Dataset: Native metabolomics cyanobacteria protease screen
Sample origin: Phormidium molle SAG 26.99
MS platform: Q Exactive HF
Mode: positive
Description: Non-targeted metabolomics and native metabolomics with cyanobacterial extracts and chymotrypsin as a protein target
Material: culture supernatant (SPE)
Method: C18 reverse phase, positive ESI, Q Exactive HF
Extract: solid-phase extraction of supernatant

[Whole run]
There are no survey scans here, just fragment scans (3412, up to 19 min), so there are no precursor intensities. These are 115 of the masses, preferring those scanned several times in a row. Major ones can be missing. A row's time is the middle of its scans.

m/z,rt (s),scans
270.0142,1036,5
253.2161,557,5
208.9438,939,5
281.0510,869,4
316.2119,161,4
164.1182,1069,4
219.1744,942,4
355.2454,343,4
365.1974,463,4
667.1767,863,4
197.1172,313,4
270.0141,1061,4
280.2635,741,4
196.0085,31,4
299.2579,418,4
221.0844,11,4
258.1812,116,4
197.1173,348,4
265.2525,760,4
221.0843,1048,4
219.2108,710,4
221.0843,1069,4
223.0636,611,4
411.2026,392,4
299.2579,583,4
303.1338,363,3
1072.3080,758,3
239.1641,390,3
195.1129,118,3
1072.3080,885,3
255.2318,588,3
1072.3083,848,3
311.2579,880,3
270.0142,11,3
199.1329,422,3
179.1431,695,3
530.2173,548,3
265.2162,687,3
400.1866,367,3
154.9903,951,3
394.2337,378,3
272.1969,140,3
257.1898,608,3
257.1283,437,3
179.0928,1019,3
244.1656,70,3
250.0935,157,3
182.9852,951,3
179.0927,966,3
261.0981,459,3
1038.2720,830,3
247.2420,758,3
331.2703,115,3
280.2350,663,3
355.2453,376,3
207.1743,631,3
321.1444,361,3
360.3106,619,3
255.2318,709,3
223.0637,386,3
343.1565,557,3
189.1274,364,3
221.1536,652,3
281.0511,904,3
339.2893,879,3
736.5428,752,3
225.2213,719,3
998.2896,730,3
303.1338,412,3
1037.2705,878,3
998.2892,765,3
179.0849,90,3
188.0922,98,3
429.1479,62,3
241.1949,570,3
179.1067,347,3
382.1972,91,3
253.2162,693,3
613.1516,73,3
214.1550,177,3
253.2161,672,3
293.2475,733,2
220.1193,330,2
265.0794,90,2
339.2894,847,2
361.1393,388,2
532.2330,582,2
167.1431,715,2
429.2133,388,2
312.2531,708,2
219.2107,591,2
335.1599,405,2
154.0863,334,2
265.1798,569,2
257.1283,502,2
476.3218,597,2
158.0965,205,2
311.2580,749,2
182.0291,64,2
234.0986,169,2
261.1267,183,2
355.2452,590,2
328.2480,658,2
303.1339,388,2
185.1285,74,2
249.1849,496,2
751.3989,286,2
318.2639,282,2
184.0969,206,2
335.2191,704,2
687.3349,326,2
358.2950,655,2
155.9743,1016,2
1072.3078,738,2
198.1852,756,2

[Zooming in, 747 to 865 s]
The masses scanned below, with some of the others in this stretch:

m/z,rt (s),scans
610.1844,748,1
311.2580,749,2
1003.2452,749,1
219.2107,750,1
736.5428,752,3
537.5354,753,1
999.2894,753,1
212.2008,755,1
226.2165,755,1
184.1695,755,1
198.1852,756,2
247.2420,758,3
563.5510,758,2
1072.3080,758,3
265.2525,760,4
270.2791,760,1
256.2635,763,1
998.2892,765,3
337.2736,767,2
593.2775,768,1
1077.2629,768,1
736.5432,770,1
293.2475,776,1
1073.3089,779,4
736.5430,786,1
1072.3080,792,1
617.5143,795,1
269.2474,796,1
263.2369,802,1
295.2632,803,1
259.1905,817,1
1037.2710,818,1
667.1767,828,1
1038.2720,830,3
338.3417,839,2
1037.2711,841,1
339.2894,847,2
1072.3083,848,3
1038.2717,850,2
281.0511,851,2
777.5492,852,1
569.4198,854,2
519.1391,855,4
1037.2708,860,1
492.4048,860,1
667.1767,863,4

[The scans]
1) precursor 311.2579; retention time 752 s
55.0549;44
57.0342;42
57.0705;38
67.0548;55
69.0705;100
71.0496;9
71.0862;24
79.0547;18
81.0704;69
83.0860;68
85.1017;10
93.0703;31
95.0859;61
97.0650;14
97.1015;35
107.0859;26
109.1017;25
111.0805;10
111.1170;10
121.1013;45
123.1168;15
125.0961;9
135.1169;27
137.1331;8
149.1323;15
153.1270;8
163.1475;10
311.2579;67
Ion formula C19H35O3+; adduct and structure open. Estimated probability 1.00.
Assigned peaks: m/z 55.0549 C4H7+; m/z 57.0342 C3H5O+; m/z 57.0705 C4H9+; m/z 67.0548 C5H7+; m/z 69.0705 C5H9+; m/z 71.0496 C4H7O+; m/z 71.0862 C5H11+; m/z 79.0547 C6H7+; m/z 81.0704 C6H9+; m/z 83.0860 C6H11+; m/z 85.1017 C6H13+; m/z 93.0703 C7H9+; m/z 95.0859 C7H11+; m/z 97.0650 C6H9O+; m/z 97.1015 C7H13+; m/z 107.0859 C8H11+; m/z 109.1017 C8H13+; m/z 111.0805 C7H11O+; m/z 111.1170 C8H15+; m/z 121.1013 C9H13+; m/z 123.1168 C9H15+; m/z 125.0961 C8H13O+; m/z 135.1169 C10H15+; m/z 137.1331 C10H17+; m/z 149.1323 C11H17+; m/z 153.1270 C10H17O+; m/z 311.2579 precursor

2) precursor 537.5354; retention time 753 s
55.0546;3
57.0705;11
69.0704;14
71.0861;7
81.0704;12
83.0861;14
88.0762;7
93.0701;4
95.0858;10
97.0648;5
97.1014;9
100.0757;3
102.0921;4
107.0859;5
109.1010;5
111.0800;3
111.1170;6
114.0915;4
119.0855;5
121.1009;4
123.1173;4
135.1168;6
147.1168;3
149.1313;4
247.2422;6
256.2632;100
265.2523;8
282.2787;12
Ion formula C34H69N2O2+; adduct and structure open. Estimated probability 0.90.
Assigned peaks: m/z 57.0705 C4H9+; m/z 69.0704 C5H9+; m/z 71.0861 C5H11+; m/z 81.0704 C6H9+; m/z 83.0861 C6H11+; m/z 88.0762 C4H10NO+; m/z 93.0701 C7H9+; m/z 95.0858 C7H11+; m/z 97.0648 C6H9O+; m/z 97.1014 C7H13+; m/z 102.0921 C5H12NO+; m/z 107.0859 C8H11+; m/z 109.1010 C8H13+; m/z 111.1170 C8H15+; m/z 119.0855 C9H11+; m/z 121.1009 C9H13+; m/z 123.1173 C9H15+; m/z 135.1168 C10H15+; m/z 247.2422 C18H31+; m/z 256.2632 C16H34NO+

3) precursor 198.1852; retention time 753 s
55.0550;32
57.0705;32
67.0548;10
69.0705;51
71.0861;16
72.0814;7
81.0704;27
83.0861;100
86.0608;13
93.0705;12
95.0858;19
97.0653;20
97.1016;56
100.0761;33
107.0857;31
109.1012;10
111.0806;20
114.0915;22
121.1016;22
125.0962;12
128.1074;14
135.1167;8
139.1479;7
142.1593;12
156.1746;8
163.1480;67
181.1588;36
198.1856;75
Ion formula C12H24NO+; adduct and structure open. Estimated probability 1.00. Class: Fatty Acyls.
Assigned peaks: m/z 55.0550 C4H7+; m/z 57.0705 C4H9+; m/z 67.0548 C5H7+; m/z 69.0705 C5H9+; m/z 71.0861 C5H11+; m/z 72.0814 C4H10N+; m/z 81.0704 C6H9+; m/z 83.0861 C6H11+; m/z 86.0608 C4H8NO+; m/z 93.0705 C7H9+; m/z 95.0858 C7H11+; m/z 97.0653 C6H9O+; m/z 97.1016 C7H13+; m/z 100.0761 C5H10NO+; m/z 107.0857 C8H11+; m/z 109.1012 C8H13+; m/z 111.0806 C7H11O+; m/z 114.0915 C6H12NO+; m/z 121.1016 C9H13+; m/z 125.0962 C8H13O+; m/z 128.1074 C7H14NO+; m/z 135.1167 C10H15+; m/z 139.1479 C10H19+; m/z 142.1593 C9H20N+; m/z 156.1746 C10H22N+; m/z 163.1480 C12H19+; m/z 181.1588 C12H21O+; m/z 198.1856 precursor
Candidates for C12H25NO2 [M+H-H2O]+, with the chance of each: 0.07 3-hydroxydodecanamide, CCCCCCCCCC(O)CC(N)=O; 0.03 CCCCCCC(O)CCCCC(N)=O (in silico); 0.90 not listed

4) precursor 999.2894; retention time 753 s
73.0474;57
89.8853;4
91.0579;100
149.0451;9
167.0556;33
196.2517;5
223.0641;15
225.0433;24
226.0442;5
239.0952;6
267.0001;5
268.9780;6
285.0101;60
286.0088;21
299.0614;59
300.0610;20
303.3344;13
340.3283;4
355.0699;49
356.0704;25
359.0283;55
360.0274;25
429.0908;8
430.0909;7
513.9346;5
Likely siloxane background ion. Estimated probability 0.95.

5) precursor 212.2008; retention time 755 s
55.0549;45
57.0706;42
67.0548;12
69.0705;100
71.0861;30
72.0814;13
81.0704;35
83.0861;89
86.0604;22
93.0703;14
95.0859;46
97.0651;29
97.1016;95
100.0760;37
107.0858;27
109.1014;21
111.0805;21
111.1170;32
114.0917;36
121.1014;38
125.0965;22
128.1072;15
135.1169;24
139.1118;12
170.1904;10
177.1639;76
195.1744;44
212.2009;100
Ion formula C13H26NO+; adduct and structure open. Estimated probability 1.00.
Assigned peaks: m/z 55.0549 C4H7+; m/z 57.0706 C4H9+; m/z 67.0548 C5H7+; m/z 69.0705 C5H9+; m/z 71.0861 C5H11+; m/z 72.0814 C4H10N+; m/z 81.0704 C6H9+; m/z 83.0861 C6H11+; m/z 86.0604 C4H8NO+; m/z 93.0703 C7H9+; m/z 95.0859 C7H11+; m/z 97.0651 C6H9O+; m/z 97.1016 C7H13+; m/z 100.0760 C5H10NO+; m/z 107.0858 C8H11+; m/z 109.1014 C8H13+; m/z 111.0805 C7H11O+; m/z 111.1170 C8H15+; m/z 114.0917 C6H12NO+; m/z 125.0965 C8H13O+; m/z 128.1072 C7H14NO+; m/z 135.1169 C10H15+; m/z 139.1118 C9H15O+; m/z 170.1904 C11H24N+; m/z 177.1639 C13H21+; m/z 195.1744 C13H23O+; m/z 212.2009 precursor

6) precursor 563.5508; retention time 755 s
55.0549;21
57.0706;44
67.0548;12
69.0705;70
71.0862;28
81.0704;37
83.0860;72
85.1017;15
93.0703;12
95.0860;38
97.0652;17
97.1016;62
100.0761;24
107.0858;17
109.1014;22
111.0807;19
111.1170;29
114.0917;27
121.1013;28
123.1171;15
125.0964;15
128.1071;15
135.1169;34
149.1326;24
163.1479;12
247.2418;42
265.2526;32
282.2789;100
Ion formula C36H71N2O2+; adduct and structure open. Estimated probability 1.00. Class: Fatty Acyls.
Assigned peaks: m/z 55.0549 C4H7+; m/z 57.0706 C4H9+; m/z 67.0548 C5H7+; m/z 69.0705 C5H9+; m/z 71.0862 C5H11+; m/z 81.0704 C6H9+; m/z 83.0860 C6H11+; m/z 85.1017 C6H13+; m/z 93.0703 C7H9+; m/z 95.0860 C7H11+; m/z 97.0652 C6H9O+; m/z 97.1016 C7H13+; m/z 100.0761 C5H10NO+; m/z 107.0858 C8H11+; m/z 109.1014 C8H13+; m/z 111.0807 C7H11O+; m/z 111.1170 C8H15+; m/z 114.0917 C6H12NO+; m/z 121.1013 C9H13+; m/z 123.1171 C9H15+; m/z 125.0964 C8H13O+; m/z 128.1071 C7H14NO+; m/z 135.1169 C10H15+; m/z 149.1326 C11H17+; m/z 163.1479 C12H19+; m/z 247.2418 C18H31+; m/z 265.2526 C18H33O+; m/z 282.2789 C18H36NO+

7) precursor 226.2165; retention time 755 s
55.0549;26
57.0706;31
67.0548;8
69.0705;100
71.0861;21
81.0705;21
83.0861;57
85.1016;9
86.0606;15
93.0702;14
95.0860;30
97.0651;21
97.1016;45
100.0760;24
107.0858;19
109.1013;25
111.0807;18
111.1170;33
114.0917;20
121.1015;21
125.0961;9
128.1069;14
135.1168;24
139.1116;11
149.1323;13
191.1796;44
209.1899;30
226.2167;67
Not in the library, but it fragments like FA 18:1 amide offset by -56.0626 = -C4H8. Formula C14H27NO, [M+H]+. Suggests C4H8 fewer (shorter chain).
Assigned peaks: m/z 55.0549 C4H7+; m/z 57.0706 C4H9+; m/z 67.0548 C5H7+; m/z 69.0705 C5H9+; m/z 71.0861 C5H11+; m/z 81.0705 C6H9+; m/z 83.0861 C6H11+; m/z 85.1016 C6H13+; m/z 86.0606 C4H8NO+; m/z 93.0702 C7H9+; m/z 95.0860 C7H11+; m/z 97.0651 C6H9O+; m/z 97.1016 C7H13+; m/z 100.0760 C5H10NO+; m/z 107.0858 C8H11+; m/z 109.1013 C8H13+; m/z 111.0807 C7H11O+; m/z 111.1170 C8H15+; m/z 114.0917 C6H12NO+; m/z 121.1015 C9H13+; m/z 125.0961 C8H13O+; m/z 128.1069 C7H14NO+; m/z 139.1116 C9H15O+; m/z 149.1323 C11H17+; m/z 191.1796 C14H23+; m/z 209.1899 C14H25O+; m/z 226.2167 precursor

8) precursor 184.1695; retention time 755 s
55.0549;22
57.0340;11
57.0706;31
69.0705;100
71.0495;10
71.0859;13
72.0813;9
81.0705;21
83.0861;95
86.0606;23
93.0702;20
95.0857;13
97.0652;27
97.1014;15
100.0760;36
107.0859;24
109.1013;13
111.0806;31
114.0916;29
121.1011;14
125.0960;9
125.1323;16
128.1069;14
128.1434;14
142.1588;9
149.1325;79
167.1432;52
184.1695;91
Ion formula C11H22NO+; adduct and structure open. Estimated probability 0.99.
Assigned peaks: m/z 55.0549 C4H7+; m/z 57.0340 C3H5O+; m/z 57.0706 C4H9+; m/z 69.0705 C5H9+; m/z 71.0495 C4H7O+; m/z 71.0859 C5H11+; m/z 72.0813 C4H10N+; m/z 81.0705 C6H9+; m/z 83.0861 C6H11+; m/z 86.0606 C4H8NO+; m/z 93.0702 C7H9+; m/z 95.0857 C7H11+; m/z 97.0652 C6H9O+; m/z 97.1014 C7H13+; m/z 100.0760 C5H10NO+; m/z 107.0859 C8H11+; m/z 109.1013 C8H13+; m/z 111.0806 C7H11O+; m/z 114.0916 C6H12NO+; m/z 121.1011 C9H13+; m/z 125.0960 C8H13O+; m/z 125.1323 C9H17+; m/z 128.1069 C7H14NO+; m/z 128.1434 C8H18N+; m/z 142.1588 C9H20N+; m/z 149.1325 C11H17+; m/z 167.1432 C11H19O+; m/z 184.1695 precursor
Candidates for C11H23NO2 [M+H-H2O]+, with the chance of each: 0.23 3-hydroxyundecanamide, CCCCCCCCC(O)CC(N)=O; 0.77 not listed

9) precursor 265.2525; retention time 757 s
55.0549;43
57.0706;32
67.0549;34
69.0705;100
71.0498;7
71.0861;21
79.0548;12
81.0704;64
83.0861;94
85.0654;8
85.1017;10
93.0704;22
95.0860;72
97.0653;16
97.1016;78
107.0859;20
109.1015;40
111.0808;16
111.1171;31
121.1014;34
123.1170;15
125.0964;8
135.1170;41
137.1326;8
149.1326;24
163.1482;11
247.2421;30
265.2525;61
Ion formula C18H33O+; adduct and structure open. Estimated probability 1.00. Class: Fatty Acyls.
Assigned peaks: m/z 55.0549 C4H7+; m/z 57.0706 C4H9+; m/z 67.0549 C5H7+; m/z 69.0705 C5H9+; m/z 71.0498 C4H7O+; m/z 71.0861 C5H11+; m/z 79.0548 C6H7+; m/z 81.0704 C6H9+; m/z 83.0861 C6H11+; m/z 85.0654 C5H9O+; m/z 85.1017 C6H13+; m/z 93.0704 C7H9+; m/z 95.0860 C7H11+; m/z 97.0653 C6H9O+; m/z 97.1016 C7H13+; m/z 107.0859 C8H11+; m/z 109.1015 C8H13+; m/z 111.0808 C7H11O+; m/z 111.1171 C8H15+; m/z 121.1014 C9H13+; m/z 123.1170 C9H15+; m/z 125.0964 C8H13O+; m/z 135.1170 C10H15+; m/z 137.1326 C10H17+; m/z 149.1326 C11H17+; m/z 163.1482 C12H19+; m/z 247.2421 C18H31+; m/z 265.2525 precursor

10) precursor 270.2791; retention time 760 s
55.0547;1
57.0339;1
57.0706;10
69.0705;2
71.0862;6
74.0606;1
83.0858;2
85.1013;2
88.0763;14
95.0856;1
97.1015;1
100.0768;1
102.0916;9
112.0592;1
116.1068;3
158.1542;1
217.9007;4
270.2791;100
[M+H]+ of C17H35NO; a weak lead is Heptadecanamide, CCCCCCCCCCCCCCCCC(N)=O or something close to it. Estimated probability 0.58.
Assigned peaks: m/z 55.0547 C4H7+; m/z 57.0339 C3H5O+; m/z 57.0706 C4H9+; m/z 69.0705 C5H9+; m/z 71.0862 C5H11+; m/z 74.0606 C3H8NO+; m/z 83.0858 C6H11+; m/z 85.1013 C6H13+; m/z 88.0763 C4H10NO+; m/z 95.0856 C7H11+; m/z 97.1015 C7H13+; m/z 100.0768 C5H10NO+; m/z 102.0916 C5H12NO+; m/z 116.1068 C6H14NO+; m/z 158.1542 C9H20NO+; m/z 270.2791 precursor

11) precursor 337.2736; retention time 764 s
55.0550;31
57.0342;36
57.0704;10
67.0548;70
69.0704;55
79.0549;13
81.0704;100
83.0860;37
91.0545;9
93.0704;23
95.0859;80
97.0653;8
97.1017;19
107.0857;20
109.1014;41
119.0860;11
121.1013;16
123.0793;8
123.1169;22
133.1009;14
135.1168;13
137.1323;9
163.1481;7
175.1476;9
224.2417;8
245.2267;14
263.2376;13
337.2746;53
Lipid MG 18:2 (C21H38O4, [M+H-H2O]+); chains and positions are not fixed. Estimated probability 0.91.
Assigned peaks: m/z 55.0550 C4H7+; m/z 57.0342 C3H5O+; m/z 57.0704 C4H9+; m/z 67.0548 C5H7+; m/z 69.0704 C5H9+; m/z 79.0549 C6H7+; m/z 81.0704 C6H9+; m/z 83.0860 C6H11+; m/z 91.0545 C7H7+; m/z 93.0704 C7H9+; m/z 95.0859 C7H11+; m/z 97.0653 C6H9O+; m/z 97.1017 C7H13+; m/z 107.0857 C8H11+; m/z 109.1014 C8H13+; m/z 119.0860 C9H11+; m/z 121.1013 C9H13+; m/z 123.1169 C9H15+; m/z 133.1009 C10H13+; m/z 135.1168 C10H15+; m/z 137.1323 C10H17+; m/z 163.1481 C12H19+; m/z 245.2267 C18H29+; m/z 263.2376 C18H31O+; m/z 337.2746 precursor

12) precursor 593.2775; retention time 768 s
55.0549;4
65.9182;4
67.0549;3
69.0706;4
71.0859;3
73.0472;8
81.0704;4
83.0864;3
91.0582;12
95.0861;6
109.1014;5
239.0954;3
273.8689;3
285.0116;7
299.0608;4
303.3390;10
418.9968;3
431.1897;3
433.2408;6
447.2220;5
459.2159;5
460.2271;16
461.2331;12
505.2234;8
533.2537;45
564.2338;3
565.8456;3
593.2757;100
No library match. Formula: undetermined. Small ions: 109.1014 C8H13+, 95.0861 C7H11+, 81.0704 C6H9+, 71.0859 C5H11+.

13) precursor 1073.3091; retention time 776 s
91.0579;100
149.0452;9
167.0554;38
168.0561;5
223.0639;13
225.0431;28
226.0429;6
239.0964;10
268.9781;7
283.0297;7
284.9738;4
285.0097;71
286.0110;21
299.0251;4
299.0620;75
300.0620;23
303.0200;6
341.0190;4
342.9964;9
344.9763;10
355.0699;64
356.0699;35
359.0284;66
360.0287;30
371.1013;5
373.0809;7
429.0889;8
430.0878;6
Likely siloxane background ion. Estimated probability 0.95.

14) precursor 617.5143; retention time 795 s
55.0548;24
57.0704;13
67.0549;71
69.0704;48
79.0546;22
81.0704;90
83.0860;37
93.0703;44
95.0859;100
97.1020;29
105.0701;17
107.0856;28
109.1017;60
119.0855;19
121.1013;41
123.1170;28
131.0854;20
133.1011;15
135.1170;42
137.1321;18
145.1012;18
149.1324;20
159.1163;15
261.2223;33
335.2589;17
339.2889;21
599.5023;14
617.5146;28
Best ion formula, uncertain: C39H69O5+.
Assigned peaks: m/z 55.0548 C4H7+; m/z 57.0704 C4H9+; m/z 67.0549 C5H7+; m/z 69.0704 C5H9+; m/z 79.0546 C6H7+; m/z 81.0704 C6H9+; m/z 83.0860 C6H11+; m/z 93.0703 C7H9+; m/z 95.0859 C7H11+; m/z 97.1020 C7H13+; m/z 105.0701 C8H9+; m/z 107.0856 C8H11+; m/z 109.1017 C8H13+; m/z 119.0855 C9H11+; m/z 121.1013 C9H13+; m/z 123.1170 C9H15+; m/z 131.0854 C10H11+; m/z 133.1011 C10H13+; m/z 135.1170 C10H15+; m/z 137.1321 C10H17+; m/z 145.1012 C11H13+; m/z 149.1324 C11H17+; m/z 159.1163 C12H15+; m/z 261.2223 C18H29O+; m/z 335.2589 C21H35O3+; m/z 617.5146 precursor

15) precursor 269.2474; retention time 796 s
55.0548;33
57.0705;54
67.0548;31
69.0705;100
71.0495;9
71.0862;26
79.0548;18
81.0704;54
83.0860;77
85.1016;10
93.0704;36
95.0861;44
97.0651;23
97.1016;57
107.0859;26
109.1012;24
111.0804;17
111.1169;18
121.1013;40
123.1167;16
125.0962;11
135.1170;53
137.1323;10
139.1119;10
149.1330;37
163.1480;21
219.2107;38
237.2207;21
Ion formula C17H33O2+; adduct and structure open. Estimated probability 1.00. Class: Fatty Acyls.
Assigned peaks: m/z 55.0548 C4H7+; m/z 57.0705 C4H9+; m/z 67.0548 C5H7+; m/z 69.0705 C5H9+; m/z 71.0495 C4H7O+; m/z 71.0862 C5H11+; m/z 79.0548 C6H7+; m/z 81.0704 C6H9+; m/z 83.0860 C6H11+; m/z 85.1016 C6H13+; m/z 93.0704 C7H9+; m/z 95.0861 C7H11+; m/z 97.0651 C6H9O+; m/z 97.1016 C7H13+; m/z 107.0859 C8H11+; m/z 109.1012 C8H13+; m/z 111.0804 C7H11O+; m/z 111.1169 C8H15+; m/z 121.1013 C9H13+; m/z 123.1167 C9H15+; m/z 125.0962 C8H13O+; m/z 135.1170 C10H15+; m/z 137.1323 C10H17+; m/z 139.1119 C9H15O+; m/z 219.2107 C16H27+
Candidates for C17H34O3 [M+H-H2O]+, with the chance of each: 0.07 methyl 7-hydroxyhexadecanoate, CCCCCCCCCC(O)CCCCCC(=O)OC; 0.07 methyl 10-hydroxyhexadecanoate, CCCCCCC(O)CCCCCCCCC(=O)OC; 0.06 methyl 8-hydroxyhexadecanoate, CCCCCCCCC(O)CCCCCCC(=O)OC; 0.05 methyl 6-hydroxyhexadecanoate, CCCCCCCCCCC(O)CCCCC(=O)OC; 0.03 methyl 9-hydroxyhexadecanoate, CCCCCCCC(O)CCCCCCCC(=O)OC; 0.72 not listed

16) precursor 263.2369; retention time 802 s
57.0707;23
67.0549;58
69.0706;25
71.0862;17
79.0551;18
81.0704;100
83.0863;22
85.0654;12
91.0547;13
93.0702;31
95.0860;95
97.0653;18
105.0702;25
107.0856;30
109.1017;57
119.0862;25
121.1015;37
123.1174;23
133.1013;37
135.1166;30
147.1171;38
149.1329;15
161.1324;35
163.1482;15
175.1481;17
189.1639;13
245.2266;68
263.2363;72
Ion formula C18H31O+; adduct and structure open. Estimated probability 1.00.
Assigned peaks: m/z 57.0707 C4H9+; m/z 67.0549 C5H7+; m/z 69.0706 C5H9+; m/z 71.0862 C5H11+; m/z 79.0551 C6H7+; m/z 81.0704 C6H9+; m/z 83.0863 C6H11+; m/z 85.0654 C5H9O+; m/z 91.0547 C7H7+; m/z 93.0702 C7H9+; m/z 95.0860 C7H11+; m/z 97.0653 C6H9O+; m/z 105.0702 C8H9+; m/z 107.0856 C8H11+; m/z 109.1017 C8H13+; m/z 119.0862 C9H11+; m/z 121.1015 C9H13+; m/z 123.1174 C9H15+; m/z 133.1013 C10H13+; m/z 135.1166 C10H15+; m/z 147.1171 C11H15+; m/z 149.1329 C11H17+; m/z 161.1324 C12H17+; m/z 163.1482 C12H19+; m/z 175.1481 C13H19+; m/z 189.1639 C14H21+; m/z 245.2266 C18H29+; m/z 263.2363 precursor

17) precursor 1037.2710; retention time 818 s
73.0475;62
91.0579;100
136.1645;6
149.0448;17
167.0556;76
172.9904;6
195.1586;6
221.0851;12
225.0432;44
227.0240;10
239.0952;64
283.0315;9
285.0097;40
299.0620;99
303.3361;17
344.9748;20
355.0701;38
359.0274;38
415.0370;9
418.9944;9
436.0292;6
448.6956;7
Likely siloxane background ion. Estimated probability 0.95.

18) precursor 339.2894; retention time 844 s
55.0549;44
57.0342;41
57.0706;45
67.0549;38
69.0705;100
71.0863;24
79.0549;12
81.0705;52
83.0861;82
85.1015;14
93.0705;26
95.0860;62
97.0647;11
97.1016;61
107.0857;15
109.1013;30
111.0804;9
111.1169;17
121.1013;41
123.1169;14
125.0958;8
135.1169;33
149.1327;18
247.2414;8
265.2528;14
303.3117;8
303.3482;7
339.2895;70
Ion formula C21H39O3+; adduct and structure open. Estimated probability 1.00.
Assigned peaks: m/z 55.0549 C4H7+; m/z 57.0342 C3H5O+; m/z 57.0706 C4H9+; m/z 67.0549 C5H7+; m/z 69.0705 C5H9+; m/z 71.0863 C5H11+; m/z 79.0549 C6H7+; m/z 81.0705 C6H9+; m/z 83.0861 C6H11+; m/z 85.1015 C6H13+; m/z 93.0705 C7H9+; m/z 95.0860 C7H11+; m/z 97.0647 C6H9O+; m/z 97.1016 C7H13+; m/z 107.0857 C8H11+; m/z 109.1013 C8H13+; m/z 111.0804 C7H11O+; m/z 111.1169 C8H15+; m/z 121.1013 C9H13+; m/z 123.1169 C9H15+; m/z 125.0958 C8H13O+; m/z 135.1169 C10H15+; m/z 149.1327 C11H17+; m/z 265.2528 C18H33O+; m/z 339.2895 precursor

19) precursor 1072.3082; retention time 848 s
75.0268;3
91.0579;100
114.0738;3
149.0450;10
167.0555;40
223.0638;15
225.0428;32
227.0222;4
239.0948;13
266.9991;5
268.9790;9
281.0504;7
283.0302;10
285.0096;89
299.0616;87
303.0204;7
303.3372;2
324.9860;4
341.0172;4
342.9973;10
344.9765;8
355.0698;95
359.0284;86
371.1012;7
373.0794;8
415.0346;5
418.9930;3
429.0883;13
Likely siloxane background ion. Estimated probability 0.95.

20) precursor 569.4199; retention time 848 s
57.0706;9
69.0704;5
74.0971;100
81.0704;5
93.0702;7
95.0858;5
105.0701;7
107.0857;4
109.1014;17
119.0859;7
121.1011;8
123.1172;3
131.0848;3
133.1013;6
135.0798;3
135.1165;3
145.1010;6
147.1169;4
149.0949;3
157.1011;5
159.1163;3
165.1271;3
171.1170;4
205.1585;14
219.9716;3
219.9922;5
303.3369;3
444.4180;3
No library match. Formula: undetermined. Small ions: 133.1013 C10H13+, 121.1011 C9H13+, 119.0859 C9H11+, 109.1014 C8H13+, 105.0701 C8H9+, 93.0702 C7H9+, 74.0971 C4H12N+.

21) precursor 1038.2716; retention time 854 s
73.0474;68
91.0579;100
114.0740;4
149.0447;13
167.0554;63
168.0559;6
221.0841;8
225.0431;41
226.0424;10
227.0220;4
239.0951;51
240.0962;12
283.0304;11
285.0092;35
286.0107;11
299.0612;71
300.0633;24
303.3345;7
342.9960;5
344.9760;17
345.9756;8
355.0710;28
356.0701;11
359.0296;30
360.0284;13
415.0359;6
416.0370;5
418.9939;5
Likely siloxane background ion. Estimated probability 0.95.

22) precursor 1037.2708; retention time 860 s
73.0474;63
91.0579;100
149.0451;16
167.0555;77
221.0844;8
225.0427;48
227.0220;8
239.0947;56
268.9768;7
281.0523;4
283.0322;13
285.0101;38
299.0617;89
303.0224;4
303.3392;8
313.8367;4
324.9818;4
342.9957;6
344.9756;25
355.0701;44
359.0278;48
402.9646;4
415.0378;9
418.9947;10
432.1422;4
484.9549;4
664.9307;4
Likely siloxane background ion. Estimated probability 0.95.

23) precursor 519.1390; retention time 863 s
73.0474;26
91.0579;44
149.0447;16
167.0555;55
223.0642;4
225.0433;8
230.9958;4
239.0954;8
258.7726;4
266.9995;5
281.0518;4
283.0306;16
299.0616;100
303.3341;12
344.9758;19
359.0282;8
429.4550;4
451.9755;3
Likely siloxane background ion. Estimated probability 0.95.

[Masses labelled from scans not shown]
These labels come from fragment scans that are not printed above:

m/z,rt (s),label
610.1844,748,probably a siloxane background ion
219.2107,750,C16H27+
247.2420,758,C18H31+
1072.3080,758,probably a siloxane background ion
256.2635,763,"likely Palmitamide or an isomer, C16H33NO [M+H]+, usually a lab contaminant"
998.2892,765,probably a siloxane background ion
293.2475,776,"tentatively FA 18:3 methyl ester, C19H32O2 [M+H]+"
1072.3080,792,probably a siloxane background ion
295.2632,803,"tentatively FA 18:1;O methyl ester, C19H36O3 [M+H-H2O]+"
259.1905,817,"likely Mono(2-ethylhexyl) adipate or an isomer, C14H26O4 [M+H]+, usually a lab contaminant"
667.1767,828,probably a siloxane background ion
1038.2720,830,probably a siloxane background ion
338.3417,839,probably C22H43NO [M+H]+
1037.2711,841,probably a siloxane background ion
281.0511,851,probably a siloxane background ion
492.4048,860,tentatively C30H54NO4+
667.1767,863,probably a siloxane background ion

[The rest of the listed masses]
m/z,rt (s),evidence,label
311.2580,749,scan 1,C19H35O3+
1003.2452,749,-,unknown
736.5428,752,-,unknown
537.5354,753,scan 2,C34H69N2O2+
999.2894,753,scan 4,probably a siloxane background ion
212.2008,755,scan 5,C13H26NO+
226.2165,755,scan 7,probably C14H27NO [M+H]+
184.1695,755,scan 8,C11H22NO+
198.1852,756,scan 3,C12H24NO+
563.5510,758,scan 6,C36H71N2O2+
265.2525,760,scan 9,C18H33O+
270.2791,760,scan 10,"tentatively Heptadecanamide or an isomer, C17H35NO [M+H]+, usually a lab contaminant"
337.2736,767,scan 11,"MG 18:2, C21H38O4 [M+H-H2O]+"
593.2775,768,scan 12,unknown
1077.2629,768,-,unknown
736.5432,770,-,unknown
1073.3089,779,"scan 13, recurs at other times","probably a siloxane background ion (perhaps background, or a peak's tail)"
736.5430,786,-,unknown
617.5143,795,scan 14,tentatively C39H69O5+
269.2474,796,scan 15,C17H33O2+
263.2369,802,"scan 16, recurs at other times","C18H31O+ (perhaps background, or a peak's tail)"
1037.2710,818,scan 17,probably a siloxane background ion
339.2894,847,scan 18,C21H39O3+
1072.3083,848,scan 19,probably a siloxane background ion
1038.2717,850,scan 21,probably a siloxane background ion
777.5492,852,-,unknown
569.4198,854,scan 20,unknown
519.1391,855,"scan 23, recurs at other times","probably a siloxane background ion (perhaps background, or a peak's tail)"
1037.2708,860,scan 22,probably a siloxane background ion